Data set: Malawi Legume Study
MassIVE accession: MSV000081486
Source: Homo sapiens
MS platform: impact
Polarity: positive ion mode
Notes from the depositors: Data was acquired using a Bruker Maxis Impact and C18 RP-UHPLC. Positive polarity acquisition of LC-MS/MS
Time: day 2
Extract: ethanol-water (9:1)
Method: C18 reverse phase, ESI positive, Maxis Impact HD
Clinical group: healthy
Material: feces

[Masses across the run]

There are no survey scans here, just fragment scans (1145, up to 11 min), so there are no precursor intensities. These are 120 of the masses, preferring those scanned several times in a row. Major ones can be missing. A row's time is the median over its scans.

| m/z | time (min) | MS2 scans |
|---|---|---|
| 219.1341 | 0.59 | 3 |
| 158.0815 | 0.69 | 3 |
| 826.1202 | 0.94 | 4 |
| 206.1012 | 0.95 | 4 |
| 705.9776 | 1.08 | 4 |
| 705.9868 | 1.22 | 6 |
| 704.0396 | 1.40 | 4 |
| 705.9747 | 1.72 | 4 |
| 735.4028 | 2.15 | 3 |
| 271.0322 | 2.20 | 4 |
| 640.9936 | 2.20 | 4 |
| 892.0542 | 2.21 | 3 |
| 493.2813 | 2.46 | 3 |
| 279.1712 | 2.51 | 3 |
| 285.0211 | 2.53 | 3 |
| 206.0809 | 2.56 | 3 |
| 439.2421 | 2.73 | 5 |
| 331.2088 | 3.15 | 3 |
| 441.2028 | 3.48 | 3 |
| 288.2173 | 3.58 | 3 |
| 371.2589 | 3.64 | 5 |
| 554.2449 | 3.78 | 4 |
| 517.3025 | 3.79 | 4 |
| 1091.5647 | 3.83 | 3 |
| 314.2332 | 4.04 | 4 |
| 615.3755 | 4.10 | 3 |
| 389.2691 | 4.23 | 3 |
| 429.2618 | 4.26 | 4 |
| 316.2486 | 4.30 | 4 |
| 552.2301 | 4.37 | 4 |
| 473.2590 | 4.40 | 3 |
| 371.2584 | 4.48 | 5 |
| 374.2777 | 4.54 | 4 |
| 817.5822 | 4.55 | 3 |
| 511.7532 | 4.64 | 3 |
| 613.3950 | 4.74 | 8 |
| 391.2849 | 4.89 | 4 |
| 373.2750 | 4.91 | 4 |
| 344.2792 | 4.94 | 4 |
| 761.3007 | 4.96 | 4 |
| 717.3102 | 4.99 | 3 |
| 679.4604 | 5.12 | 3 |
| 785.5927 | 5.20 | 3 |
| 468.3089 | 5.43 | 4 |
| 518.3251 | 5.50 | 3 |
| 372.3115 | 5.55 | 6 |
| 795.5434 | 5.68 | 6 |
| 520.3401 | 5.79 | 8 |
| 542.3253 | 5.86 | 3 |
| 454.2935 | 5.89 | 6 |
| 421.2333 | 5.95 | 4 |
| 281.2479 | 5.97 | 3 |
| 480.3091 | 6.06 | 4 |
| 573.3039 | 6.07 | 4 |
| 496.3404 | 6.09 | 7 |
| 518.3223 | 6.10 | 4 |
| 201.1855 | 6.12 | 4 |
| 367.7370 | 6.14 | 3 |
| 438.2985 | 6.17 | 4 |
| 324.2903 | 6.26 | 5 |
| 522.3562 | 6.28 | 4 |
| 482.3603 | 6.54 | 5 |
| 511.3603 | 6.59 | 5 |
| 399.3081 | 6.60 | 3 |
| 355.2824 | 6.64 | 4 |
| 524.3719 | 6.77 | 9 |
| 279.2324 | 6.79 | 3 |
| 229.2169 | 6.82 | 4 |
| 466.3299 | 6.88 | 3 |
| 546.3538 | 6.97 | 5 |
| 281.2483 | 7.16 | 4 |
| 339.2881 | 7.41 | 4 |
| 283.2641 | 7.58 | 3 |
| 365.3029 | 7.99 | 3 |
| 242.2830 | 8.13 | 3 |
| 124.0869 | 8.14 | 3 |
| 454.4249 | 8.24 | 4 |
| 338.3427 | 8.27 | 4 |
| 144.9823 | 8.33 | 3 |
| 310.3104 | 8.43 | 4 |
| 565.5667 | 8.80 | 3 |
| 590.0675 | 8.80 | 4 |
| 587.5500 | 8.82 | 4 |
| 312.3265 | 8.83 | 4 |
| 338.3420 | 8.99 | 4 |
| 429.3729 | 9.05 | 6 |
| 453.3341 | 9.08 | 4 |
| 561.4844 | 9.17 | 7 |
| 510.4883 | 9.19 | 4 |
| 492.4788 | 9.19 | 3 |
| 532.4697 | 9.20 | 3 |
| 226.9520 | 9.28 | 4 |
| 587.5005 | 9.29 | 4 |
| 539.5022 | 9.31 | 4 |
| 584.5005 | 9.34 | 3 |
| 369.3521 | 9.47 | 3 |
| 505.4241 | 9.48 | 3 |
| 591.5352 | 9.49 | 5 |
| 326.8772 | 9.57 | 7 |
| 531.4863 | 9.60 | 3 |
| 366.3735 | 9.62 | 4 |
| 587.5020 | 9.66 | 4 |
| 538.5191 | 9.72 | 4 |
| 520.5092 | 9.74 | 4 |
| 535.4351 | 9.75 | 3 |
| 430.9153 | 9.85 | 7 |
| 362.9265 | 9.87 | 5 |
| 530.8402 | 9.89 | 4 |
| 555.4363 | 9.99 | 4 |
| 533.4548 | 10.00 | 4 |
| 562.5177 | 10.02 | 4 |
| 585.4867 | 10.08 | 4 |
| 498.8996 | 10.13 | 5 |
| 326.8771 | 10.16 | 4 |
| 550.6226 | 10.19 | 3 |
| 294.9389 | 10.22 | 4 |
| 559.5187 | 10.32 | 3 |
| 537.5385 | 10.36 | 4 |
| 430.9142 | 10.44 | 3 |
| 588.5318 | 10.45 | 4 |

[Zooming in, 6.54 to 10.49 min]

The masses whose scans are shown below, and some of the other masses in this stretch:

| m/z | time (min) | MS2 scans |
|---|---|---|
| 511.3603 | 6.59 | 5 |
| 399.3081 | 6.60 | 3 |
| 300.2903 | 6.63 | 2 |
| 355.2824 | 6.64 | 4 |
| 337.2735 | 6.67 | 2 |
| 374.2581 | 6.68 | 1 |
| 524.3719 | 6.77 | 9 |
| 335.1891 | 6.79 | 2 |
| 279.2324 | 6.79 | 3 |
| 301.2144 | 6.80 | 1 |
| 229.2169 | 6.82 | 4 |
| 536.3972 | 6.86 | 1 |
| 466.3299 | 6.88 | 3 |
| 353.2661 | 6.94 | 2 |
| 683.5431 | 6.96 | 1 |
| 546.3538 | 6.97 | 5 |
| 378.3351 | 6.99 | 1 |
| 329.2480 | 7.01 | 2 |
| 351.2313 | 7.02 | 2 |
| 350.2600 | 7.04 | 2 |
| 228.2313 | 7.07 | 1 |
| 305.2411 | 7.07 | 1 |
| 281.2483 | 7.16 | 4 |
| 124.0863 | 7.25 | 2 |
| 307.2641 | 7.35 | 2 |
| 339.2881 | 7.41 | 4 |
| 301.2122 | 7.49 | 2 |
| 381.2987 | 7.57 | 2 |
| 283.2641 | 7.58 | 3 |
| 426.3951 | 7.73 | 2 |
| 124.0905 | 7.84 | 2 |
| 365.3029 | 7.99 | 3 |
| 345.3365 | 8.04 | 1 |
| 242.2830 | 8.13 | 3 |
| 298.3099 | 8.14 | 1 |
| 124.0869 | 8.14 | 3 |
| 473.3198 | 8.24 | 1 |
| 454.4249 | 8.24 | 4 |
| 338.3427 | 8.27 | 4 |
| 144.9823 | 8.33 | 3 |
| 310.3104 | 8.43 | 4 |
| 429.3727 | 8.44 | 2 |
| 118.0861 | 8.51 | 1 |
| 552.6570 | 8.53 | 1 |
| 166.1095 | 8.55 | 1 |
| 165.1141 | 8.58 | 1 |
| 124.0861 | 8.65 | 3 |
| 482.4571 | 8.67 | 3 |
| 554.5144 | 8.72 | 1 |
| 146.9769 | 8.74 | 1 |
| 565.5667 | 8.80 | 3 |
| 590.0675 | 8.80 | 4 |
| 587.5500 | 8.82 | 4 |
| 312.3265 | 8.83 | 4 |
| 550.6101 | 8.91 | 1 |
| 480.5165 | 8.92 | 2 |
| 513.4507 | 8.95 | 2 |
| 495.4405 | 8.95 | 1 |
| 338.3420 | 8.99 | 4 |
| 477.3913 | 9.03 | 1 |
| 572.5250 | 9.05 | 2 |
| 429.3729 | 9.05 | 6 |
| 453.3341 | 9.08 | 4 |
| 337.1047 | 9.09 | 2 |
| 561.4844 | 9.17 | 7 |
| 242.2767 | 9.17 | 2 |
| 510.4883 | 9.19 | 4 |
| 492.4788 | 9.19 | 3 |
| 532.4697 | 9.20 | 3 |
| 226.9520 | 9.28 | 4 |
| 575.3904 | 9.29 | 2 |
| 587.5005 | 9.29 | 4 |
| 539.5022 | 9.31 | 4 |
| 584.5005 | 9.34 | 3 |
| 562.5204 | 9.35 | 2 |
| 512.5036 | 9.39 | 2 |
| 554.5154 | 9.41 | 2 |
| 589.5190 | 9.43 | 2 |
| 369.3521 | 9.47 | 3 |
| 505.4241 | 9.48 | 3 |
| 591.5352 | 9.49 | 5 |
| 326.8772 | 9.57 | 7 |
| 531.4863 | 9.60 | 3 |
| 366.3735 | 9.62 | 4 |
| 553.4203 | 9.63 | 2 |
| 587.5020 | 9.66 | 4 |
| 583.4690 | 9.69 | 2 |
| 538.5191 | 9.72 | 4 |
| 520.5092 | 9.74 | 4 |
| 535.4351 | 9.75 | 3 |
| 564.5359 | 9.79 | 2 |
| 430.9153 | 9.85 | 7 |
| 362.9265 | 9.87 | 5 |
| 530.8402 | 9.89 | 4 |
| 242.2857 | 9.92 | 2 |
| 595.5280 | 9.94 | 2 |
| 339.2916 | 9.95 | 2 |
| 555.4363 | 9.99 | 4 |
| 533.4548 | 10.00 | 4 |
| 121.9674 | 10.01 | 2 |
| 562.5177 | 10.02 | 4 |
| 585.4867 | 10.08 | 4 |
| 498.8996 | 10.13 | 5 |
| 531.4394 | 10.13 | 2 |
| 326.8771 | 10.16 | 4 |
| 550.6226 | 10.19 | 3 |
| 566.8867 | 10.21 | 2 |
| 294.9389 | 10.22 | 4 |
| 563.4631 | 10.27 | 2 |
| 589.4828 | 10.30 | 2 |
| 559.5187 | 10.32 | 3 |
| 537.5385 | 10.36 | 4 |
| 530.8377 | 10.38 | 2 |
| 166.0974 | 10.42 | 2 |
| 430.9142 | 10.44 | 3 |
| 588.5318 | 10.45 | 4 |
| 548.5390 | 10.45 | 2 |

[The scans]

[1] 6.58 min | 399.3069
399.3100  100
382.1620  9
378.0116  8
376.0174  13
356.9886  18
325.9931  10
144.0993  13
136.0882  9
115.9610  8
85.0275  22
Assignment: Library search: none. No formula scored well. By mass alone: 85.0275 C4H5O2+.

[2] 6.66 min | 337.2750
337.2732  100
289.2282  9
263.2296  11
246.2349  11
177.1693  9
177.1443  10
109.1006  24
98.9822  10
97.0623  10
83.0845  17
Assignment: Tentative composition C21H37O3+.

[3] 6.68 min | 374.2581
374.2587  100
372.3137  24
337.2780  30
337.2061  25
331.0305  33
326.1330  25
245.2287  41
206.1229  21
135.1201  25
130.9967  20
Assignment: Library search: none. No formula scored well.

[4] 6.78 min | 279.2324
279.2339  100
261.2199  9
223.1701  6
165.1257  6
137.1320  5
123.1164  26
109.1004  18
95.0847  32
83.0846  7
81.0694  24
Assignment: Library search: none. Formula candidates: C18H31O2+ 0.90. If C18H31O2+: fragments: 261.2199 C18H29O+, 137.1320 C10H17+, 123.1164 C9H15+, 109.1004 C8H13+, 95.0847 C7H11+, 83.0846 C6H11+, 81.0694 C6H9+. Neutral losses: H2O to 261.2199.

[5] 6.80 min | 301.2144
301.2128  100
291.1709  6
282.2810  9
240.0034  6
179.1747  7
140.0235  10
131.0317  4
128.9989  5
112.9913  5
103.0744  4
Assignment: The ion is C18H30NaO2+. Another ion of the same compound would help confirm this.

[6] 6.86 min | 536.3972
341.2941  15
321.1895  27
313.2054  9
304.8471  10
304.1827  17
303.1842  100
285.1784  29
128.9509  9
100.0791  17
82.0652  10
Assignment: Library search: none. No formula scored well. By mass alone: 82.0652 C5H8N+.

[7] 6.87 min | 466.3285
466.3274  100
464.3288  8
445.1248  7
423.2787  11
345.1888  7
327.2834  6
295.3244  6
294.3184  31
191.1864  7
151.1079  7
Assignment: The ion is C23H49NO6P+. This scan alone may not settle the call.

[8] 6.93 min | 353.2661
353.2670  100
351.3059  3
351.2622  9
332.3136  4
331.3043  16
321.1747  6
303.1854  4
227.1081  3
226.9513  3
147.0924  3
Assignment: The ion is C19H38NaO4+. Another ion of the same compound would help confirm this.

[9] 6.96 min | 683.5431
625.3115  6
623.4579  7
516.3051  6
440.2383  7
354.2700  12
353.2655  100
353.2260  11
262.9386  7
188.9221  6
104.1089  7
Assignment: The ion is C38H76NaO8+. This scan alone may not settle the call. Confidence 0.96.
Peaks:
353.2655 C19H38NaO4+

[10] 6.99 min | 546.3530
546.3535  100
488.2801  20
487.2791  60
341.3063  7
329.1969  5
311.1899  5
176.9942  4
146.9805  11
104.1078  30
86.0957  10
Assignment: A weak lead: LPC 18:0, C26H54NO7P, [M+Na]+. Confidence 0.52.
Peaks:
86.0957 C5H12N+
146.9805 C2H5NaO4P+
341.3063 C24H39N+•
487.2791 C23H45NaO7P+
546.3535 precursor

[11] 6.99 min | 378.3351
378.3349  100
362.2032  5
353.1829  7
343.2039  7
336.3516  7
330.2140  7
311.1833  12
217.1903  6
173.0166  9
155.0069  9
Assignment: Tentative composition C22H45NNaO2+. Another ion of the same compound would help confirm this.

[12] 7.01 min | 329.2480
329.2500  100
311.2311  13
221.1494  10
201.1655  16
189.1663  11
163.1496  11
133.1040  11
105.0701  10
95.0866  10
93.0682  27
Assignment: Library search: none. No formula scored well. By mass alone: 105.0701 C8H9+.

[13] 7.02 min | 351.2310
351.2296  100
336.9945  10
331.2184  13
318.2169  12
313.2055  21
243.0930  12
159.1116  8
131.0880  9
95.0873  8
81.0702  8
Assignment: The ion is C22H32NaO2+. Another ion of the same compound would help confirm this.

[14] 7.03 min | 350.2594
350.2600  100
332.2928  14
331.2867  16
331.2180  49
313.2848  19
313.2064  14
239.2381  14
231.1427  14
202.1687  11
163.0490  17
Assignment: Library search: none. No formula scored well.

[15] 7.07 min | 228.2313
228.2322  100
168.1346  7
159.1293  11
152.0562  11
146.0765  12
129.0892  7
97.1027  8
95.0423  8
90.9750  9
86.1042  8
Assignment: Tentative composition C14H30NO+. This scan alone may not settle the call.

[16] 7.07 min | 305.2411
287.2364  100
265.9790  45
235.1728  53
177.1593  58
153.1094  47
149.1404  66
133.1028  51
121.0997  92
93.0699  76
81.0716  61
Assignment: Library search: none. No formula scored well. By mass alone: 93.0699 C7H9+.

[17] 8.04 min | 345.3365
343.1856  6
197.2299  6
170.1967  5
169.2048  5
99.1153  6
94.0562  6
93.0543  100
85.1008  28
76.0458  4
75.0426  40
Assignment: Probably MG O-18:0, C21H44O3, as [M+H]+. This scan alone may not settle the call. Confidence 0.82.
Peaks:
85.1008 C6H13+
93.0543 C3H9O3+

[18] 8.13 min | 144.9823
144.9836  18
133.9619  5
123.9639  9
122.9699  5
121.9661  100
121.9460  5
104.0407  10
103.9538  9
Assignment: Reads as inorganic or metal-containing ion. Confidence 0.80.

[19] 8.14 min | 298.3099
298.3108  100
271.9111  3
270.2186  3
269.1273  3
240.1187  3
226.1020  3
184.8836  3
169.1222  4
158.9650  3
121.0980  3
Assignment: Tentative composition C19H40NO+. This scan alone may not settle the call.

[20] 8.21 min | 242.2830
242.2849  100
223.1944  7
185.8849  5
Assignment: Tentative composition C16H36N+. This scan alone may not settle the call.

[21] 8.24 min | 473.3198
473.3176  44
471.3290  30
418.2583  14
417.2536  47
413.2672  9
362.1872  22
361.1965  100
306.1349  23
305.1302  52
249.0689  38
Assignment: Tentative composition C29H46O3P+. This scan alone may not settle the call.

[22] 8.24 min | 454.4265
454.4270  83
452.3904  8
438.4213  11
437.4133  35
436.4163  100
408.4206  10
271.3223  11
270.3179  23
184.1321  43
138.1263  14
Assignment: The ion is C28H56NO3+. This scan alone may not settle the call.

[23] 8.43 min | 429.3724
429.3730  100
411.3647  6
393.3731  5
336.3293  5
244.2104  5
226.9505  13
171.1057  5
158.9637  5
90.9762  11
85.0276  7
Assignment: Tentative composition C29H49O2+.

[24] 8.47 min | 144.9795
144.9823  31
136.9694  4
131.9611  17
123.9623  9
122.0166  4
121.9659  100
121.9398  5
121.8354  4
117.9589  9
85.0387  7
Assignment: Reads as inorganic or metal-containing ion. Confidence 0.80.

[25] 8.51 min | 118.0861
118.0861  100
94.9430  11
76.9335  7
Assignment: Tentative composition C5H12NO2+.

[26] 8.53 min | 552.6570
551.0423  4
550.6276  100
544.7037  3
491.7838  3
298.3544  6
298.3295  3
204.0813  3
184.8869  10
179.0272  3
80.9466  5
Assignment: Reads as inorganic or metal-containing ion. This scan alone may not settle the call. Confidence 0.51.

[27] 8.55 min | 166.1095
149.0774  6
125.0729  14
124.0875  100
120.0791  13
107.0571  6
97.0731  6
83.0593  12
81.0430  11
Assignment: Tentative composition C7H12N5+. This scan alone may not settle the call. Confidence 0.69.
Structure candidates for C7H11N5 [M+H]+, most likely first:
2-(4,6-dimethylpyrimidin-2-yl)guanidine, Cc1cc(C)nc(N=C(N)N)n1, p=0.13
2-(2,6-dimethylpyrimidin-4-yl)guanidine, Cc1cc(N=C(N)N)nc(C)n1, p=0.05
something else, p=0.82
Peaks:
83.0593 C4H7N2+
124.0875 C6H10N3+

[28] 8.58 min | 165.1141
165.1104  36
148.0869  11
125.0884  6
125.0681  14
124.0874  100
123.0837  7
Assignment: Tentative composition C8H13N4+. This scan alone may not settle the call. Confidence 0.77.
Peaks:
124.0874 C6H10N3+
148.0869 C8H10N3+

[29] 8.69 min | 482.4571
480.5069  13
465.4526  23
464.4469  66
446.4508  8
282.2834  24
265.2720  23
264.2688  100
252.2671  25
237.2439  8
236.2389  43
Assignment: Tentative composition C30H60NO3+. Another ion of the same compound would help confirm this. Confidence 0.85.
Peaks:
252.2671 C17H34N+
264.2688 C18H34N+
464.4469 C30H58NO2+

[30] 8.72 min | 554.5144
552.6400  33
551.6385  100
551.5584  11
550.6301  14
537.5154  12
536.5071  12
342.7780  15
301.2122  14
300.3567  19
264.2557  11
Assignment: Tentative composition C34H68NO4+. Much of the strong signal is not assigned to this ion.

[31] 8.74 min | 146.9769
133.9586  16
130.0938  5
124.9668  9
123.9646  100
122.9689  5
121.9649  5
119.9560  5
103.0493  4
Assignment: Reads as inorganic or metal-containing ion. Confidence 0.80.

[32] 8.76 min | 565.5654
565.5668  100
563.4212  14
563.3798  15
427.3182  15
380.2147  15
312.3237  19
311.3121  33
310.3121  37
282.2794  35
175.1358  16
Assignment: The ion is C36H73N2O2+. This scan alone may not settle the call.

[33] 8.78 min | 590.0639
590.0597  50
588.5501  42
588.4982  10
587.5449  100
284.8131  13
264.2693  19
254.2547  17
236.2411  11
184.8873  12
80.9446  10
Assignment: Reads as inorganic or metal-containing ion. This scan alone may not settle the call. Confidence 0.76.

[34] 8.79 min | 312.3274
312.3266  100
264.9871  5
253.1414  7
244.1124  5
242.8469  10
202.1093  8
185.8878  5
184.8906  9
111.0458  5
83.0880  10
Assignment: Tentative composition C20H42NO+. This scan alone may not settle the call.

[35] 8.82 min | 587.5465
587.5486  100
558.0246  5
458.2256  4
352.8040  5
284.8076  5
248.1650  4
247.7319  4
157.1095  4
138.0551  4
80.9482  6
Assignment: Tentative composition C36H72N2NaO2+. Another ion of the same compound would help confirm this.

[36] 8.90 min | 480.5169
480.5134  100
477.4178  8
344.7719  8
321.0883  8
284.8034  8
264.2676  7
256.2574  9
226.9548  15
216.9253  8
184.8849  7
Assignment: Tentative composition C32H66NO+. This scan alone may not settle the call.

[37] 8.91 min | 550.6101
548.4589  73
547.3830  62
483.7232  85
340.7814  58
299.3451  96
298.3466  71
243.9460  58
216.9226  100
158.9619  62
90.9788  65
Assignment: Reads as inorganic or metal-containing ion. Confidence 0.65.

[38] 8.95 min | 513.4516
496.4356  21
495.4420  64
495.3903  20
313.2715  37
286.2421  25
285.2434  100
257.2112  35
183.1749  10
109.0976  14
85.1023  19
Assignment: Tentative composition C31H61O5+.

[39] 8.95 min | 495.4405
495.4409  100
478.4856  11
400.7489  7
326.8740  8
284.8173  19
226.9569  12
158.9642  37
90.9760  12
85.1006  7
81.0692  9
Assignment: Tentative composition C31H59O4+. Another ion of the same compound would help confirm this.

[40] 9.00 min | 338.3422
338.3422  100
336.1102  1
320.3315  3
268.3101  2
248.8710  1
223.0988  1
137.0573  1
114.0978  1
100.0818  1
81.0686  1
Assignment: Tentative composition C22H44NO+.

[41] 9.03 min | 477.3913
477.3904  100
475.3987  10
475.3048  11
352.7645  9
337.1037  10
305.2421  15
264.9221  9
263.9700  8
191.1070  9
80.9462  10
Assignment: Tentative composition C28H54NaO4+. Another ion of the same compound would help confirm this.

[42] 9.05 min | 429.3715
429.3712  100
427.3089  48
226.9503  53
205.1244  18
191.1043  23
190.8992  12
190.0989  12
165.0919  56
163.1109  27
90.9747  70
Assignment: The ion is C29H49O2+. This scan alone may not settle the call. Much of the strong signal is not assigned to this ion.

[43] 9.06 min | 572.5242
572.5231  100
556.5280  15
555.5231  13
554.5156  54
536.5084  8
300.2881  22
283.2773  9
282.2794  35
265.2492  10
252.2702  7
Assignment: The ion is C34H70NO5+. This scan alone may not settle the call.

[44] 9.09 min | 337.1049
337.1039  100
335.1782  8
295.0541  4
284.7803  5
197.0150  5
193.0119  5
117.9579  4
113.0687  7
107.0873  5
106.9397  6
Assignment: Tentative composition C18H18NaO5+. This scan alone may not settle the call.

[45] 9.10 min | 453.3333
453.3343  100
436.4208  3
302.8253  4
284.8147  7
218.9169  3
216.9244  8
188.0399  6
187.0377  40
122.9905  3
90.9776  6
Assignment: Tentative composition C28H46NaO3+. This scan alone may not settle the call.

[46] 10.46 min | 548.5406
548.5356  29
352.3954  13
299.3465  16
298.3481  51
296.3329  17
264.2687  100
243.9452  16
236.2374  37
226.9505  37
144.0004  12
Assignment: Lipid: Cer 36:1;O2 (C36H71NO3, [M+H-H2O]+).
Peaks:
236.2374 C16H30N+
264.2687 C18H34N+
548.5356 precursor

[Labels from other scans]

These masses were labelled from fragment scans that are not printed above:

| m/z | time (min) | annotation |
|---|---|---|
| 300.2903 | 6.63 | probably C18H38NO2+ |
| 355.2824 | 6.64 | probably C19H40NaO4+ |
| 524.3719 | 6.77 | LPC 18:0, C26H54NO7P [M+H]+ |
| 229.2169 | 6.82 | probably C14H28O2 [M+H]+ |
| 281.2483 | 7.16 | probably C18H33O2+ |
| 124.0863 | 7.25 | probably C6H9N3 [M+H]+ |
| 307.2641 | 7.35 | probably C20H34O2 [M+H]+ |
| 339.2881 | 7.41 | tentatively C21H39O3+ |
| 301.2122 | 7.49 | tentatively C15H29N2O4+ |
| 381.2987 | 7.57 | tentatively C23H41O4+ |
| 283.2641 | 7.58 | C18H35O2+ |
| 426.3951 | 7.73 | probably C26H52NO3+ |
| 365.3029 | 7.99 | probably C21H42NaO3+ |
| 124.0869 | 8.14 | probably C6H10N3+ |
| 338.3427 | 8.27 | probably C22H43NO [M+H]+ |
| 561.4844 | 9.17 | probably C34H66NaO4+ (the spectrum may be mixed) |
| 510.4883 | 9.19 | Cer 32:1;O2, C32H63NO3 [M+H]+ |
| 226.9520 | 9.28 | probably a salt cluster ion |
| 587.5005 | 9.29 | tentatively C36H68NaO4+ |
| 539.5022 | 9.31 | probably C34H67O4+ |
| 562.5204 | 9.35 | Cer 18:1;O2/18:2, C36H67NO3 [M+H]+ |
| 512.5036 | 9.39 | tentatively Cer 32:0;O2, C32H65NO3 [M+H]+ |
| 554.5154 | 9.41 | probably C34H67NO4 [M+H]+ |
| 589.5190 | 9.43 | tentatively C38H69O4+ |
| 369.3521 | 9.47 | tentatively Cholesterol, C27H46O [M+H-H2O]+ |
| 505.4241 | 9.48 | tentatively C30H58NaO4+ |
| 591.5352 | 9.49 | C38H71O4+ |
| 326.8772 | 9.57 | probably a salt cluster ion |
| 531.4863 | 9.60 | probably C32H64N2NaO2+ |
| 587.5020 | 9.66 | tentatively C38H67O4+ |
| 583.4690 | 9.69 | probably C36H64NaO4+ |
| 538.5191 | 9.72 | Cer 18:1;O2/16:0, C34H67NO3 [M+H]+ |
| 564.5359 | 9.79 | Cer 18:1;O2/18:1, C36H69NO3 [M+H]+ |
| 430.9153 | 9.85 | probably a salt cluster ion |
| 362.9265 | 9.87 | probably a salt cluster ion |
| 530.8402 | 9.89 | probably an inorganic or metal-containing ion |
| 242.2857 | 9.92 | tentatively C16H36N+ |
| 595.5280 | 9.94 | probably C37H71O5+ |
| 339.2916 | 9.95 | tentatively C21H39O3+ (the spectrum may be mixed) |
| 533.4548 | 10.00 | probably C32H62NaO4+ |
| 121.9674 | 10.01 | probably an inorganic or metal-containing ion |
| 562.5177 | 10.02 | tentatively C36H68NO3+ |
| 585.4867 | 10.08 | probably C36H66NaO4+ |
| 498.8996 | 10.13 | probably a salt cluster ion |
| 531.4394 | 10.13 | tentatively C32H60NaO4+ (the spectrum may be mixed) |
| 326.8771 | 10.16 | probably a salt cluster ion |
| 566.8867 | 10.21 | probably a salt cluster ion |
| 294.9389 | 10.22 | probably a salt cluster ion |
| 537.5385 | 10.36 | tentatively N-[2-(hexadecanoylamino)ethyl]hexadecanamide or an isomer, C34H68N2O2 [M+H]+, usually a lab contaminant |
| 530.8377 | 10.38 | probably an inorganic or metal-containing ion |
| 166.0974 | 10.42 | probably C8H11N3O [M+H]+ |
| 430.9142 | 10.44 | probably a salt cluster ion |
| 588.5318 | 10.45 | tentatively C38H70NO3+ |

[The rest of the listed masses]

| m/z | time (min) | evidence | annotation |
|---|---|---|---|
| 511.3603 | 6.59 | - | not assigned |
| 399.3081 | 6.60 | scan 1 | not assigned |
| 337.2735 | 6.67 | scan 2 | tentatively C21H37O3+ |
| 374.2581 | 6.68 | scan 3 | not assigned |
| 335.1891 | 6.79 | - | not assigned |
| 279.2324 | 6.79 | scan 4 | not assigned |
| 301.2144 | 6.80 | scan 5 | probably C18H30NaO2+ |
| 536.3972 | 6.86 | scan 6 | not assigned |
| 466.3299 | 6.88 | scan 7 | probably C23H49NO6P+ |
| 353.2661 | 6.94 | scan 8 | probably C19H38NaO4+ |
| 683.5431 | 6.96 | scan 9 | probably C38H76NaO8+ |
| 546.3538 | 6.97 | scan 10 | tentatively LPC 18:0, C26H54NO7P [M+Na]+ |
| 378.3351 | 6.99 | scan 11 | tentatively C22H45NNaO2+ |
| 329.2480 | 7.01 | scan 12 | not assigned |
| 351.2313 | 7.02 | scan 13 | probably C22H32NaO2+ |
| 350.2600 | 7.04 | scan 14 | not assigned |
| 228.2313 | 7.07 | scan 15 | tentatively C14H30NO+ |
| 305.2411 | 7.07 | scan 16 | not assigned |
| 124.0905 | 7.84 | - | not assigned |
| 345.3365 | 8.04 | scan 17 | likely MG O-18:0, C21H44O3 [M+H]+ |
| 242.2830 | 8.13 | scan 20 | tentatively C16H36N+ |
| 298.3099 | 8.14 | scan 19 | tentatively C19H40NO+ |
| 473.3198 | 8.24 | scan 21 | tentatively C29H46O3P+ |
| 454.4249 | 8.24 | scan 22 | probably C28H56NO3+ |
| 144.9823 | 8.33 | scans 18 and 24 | probably an inorganic or metal-containing ion |
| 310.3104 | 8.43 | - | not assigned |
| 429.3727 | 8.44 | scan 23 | tentatively C29H49O2+ |
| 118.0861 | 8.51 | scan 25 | tentatively C5H12NO2+ |
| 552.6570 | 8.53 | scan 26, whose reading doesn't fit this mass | not assigned |
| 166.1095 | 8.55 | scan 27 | tentatively C7H12N5+ |
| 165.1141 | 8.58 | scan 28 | tentatively C8H13N4+ |
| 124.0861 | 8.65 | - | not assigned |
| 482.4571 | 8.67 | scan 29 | tentatively C30H60NO3+ |
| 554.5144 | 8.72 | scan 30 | tentatively C34H68NO4+ (the spectrum may be mixed) |
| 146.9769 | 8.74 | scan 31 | probably an inorganic or metal-containing ion |
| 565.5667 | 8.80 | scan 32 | probably C36H73N2O2+ |
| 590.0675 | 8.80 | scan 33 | probably an inorganic or metal-containing ion |
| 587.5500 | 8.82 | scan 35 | tentatively C36H72N2NaO2+ |
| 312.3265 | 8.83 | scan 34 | tentatively C20H42NO+ |
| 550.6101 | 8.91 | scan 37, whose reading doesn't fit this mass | not assigned |
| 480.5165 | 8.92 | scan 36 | tentatively C32H66NO+ |
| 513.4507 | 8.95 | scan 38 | tentatively C31H61O5+ |
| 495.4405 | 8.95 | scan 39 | tentatively C31H59O4+ |
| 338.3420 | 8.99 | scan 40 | tentatively C22H44NO+ |
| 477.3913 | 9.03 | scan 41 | tentatively C28H54NaO4+ |
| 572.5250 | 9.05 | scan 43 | probably C34H70NO5+ |
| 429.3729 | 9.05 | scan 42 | probably C29H49O2+ (the spectrum may be mixed) |
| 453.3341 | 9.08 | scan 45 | tentatively C28H46NaO3+ |
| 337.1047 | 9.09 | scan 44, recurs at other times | tentatively C18H18NaO5+ (perhaps background, or a peak's tail) |
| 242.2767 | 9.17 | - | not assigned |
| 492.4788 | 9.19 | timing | probably [M+H-H2O]+ of the molecule that gives 510.4883 (Cer 32:1;O2) |
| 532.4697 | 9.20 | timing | probably [M+Na]+ of the molecule that gives 510.4883 (Cer 32:1;O2) |
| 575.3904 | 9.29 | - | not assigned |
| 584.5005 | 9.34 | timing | probably [M+Na]+ of the molecule that gives 562.5204 (Cer 18:1;O2/18:2) |
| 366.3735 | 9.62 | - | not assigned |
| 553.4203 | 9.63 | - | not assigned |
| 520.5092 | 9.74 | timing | probably [M+H-H2O]+ of the molecule that gives 538.5191 (Cer 18:1;O2/16:0) |
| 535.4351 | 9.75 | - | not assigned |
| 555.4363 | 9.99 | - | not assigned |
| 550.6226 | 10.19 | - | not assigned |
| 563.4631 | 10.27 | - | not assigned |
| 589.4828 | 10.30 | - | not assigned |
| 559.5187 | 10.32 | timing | probably [M+Na]+ of the molecule that gives 537.5385 (tentatively N-[2-(hexadecanoylamino)ethyl]hexadecanamide or an isomer), usually a lab contaminant |
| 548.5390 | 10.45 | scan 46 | Cer 36:1;O2, C36H71NO3 [M+H-H2O]+ |

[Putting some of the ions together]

- At 9.19 min, 3 masses probably come from one molecule, Cer 32:1;O2 (C32H63NO3): 510.4883 [M+H]+, 532.4697 [M+Na]+ and 492.4788 [M+H-H2O]+.
- At 9.35 min, 2 masses probably come from one molecule, Cer 18:1;O2/18:2 (C36H67NO3): 562.5204 [M+H]+ and 584.5005 [M+Na]+.
- At 9.72 min, 2 masses probably come from one molecule, Cer 18:1;O2/16:0 (C34H67NO3): 538.5191 [M+H]+ and 520.5092 [M+H-H2O]+.
- At 10.36 min, 2 masses probably come from one molecule, tentatively N-[2-(hexadecanoylamino)ethyl]hexadecanamide or an isomer (C34H68N2O2), usually a lab contaminant: 537.5385 [M+H]+ and 559.5187 [M+Na]+.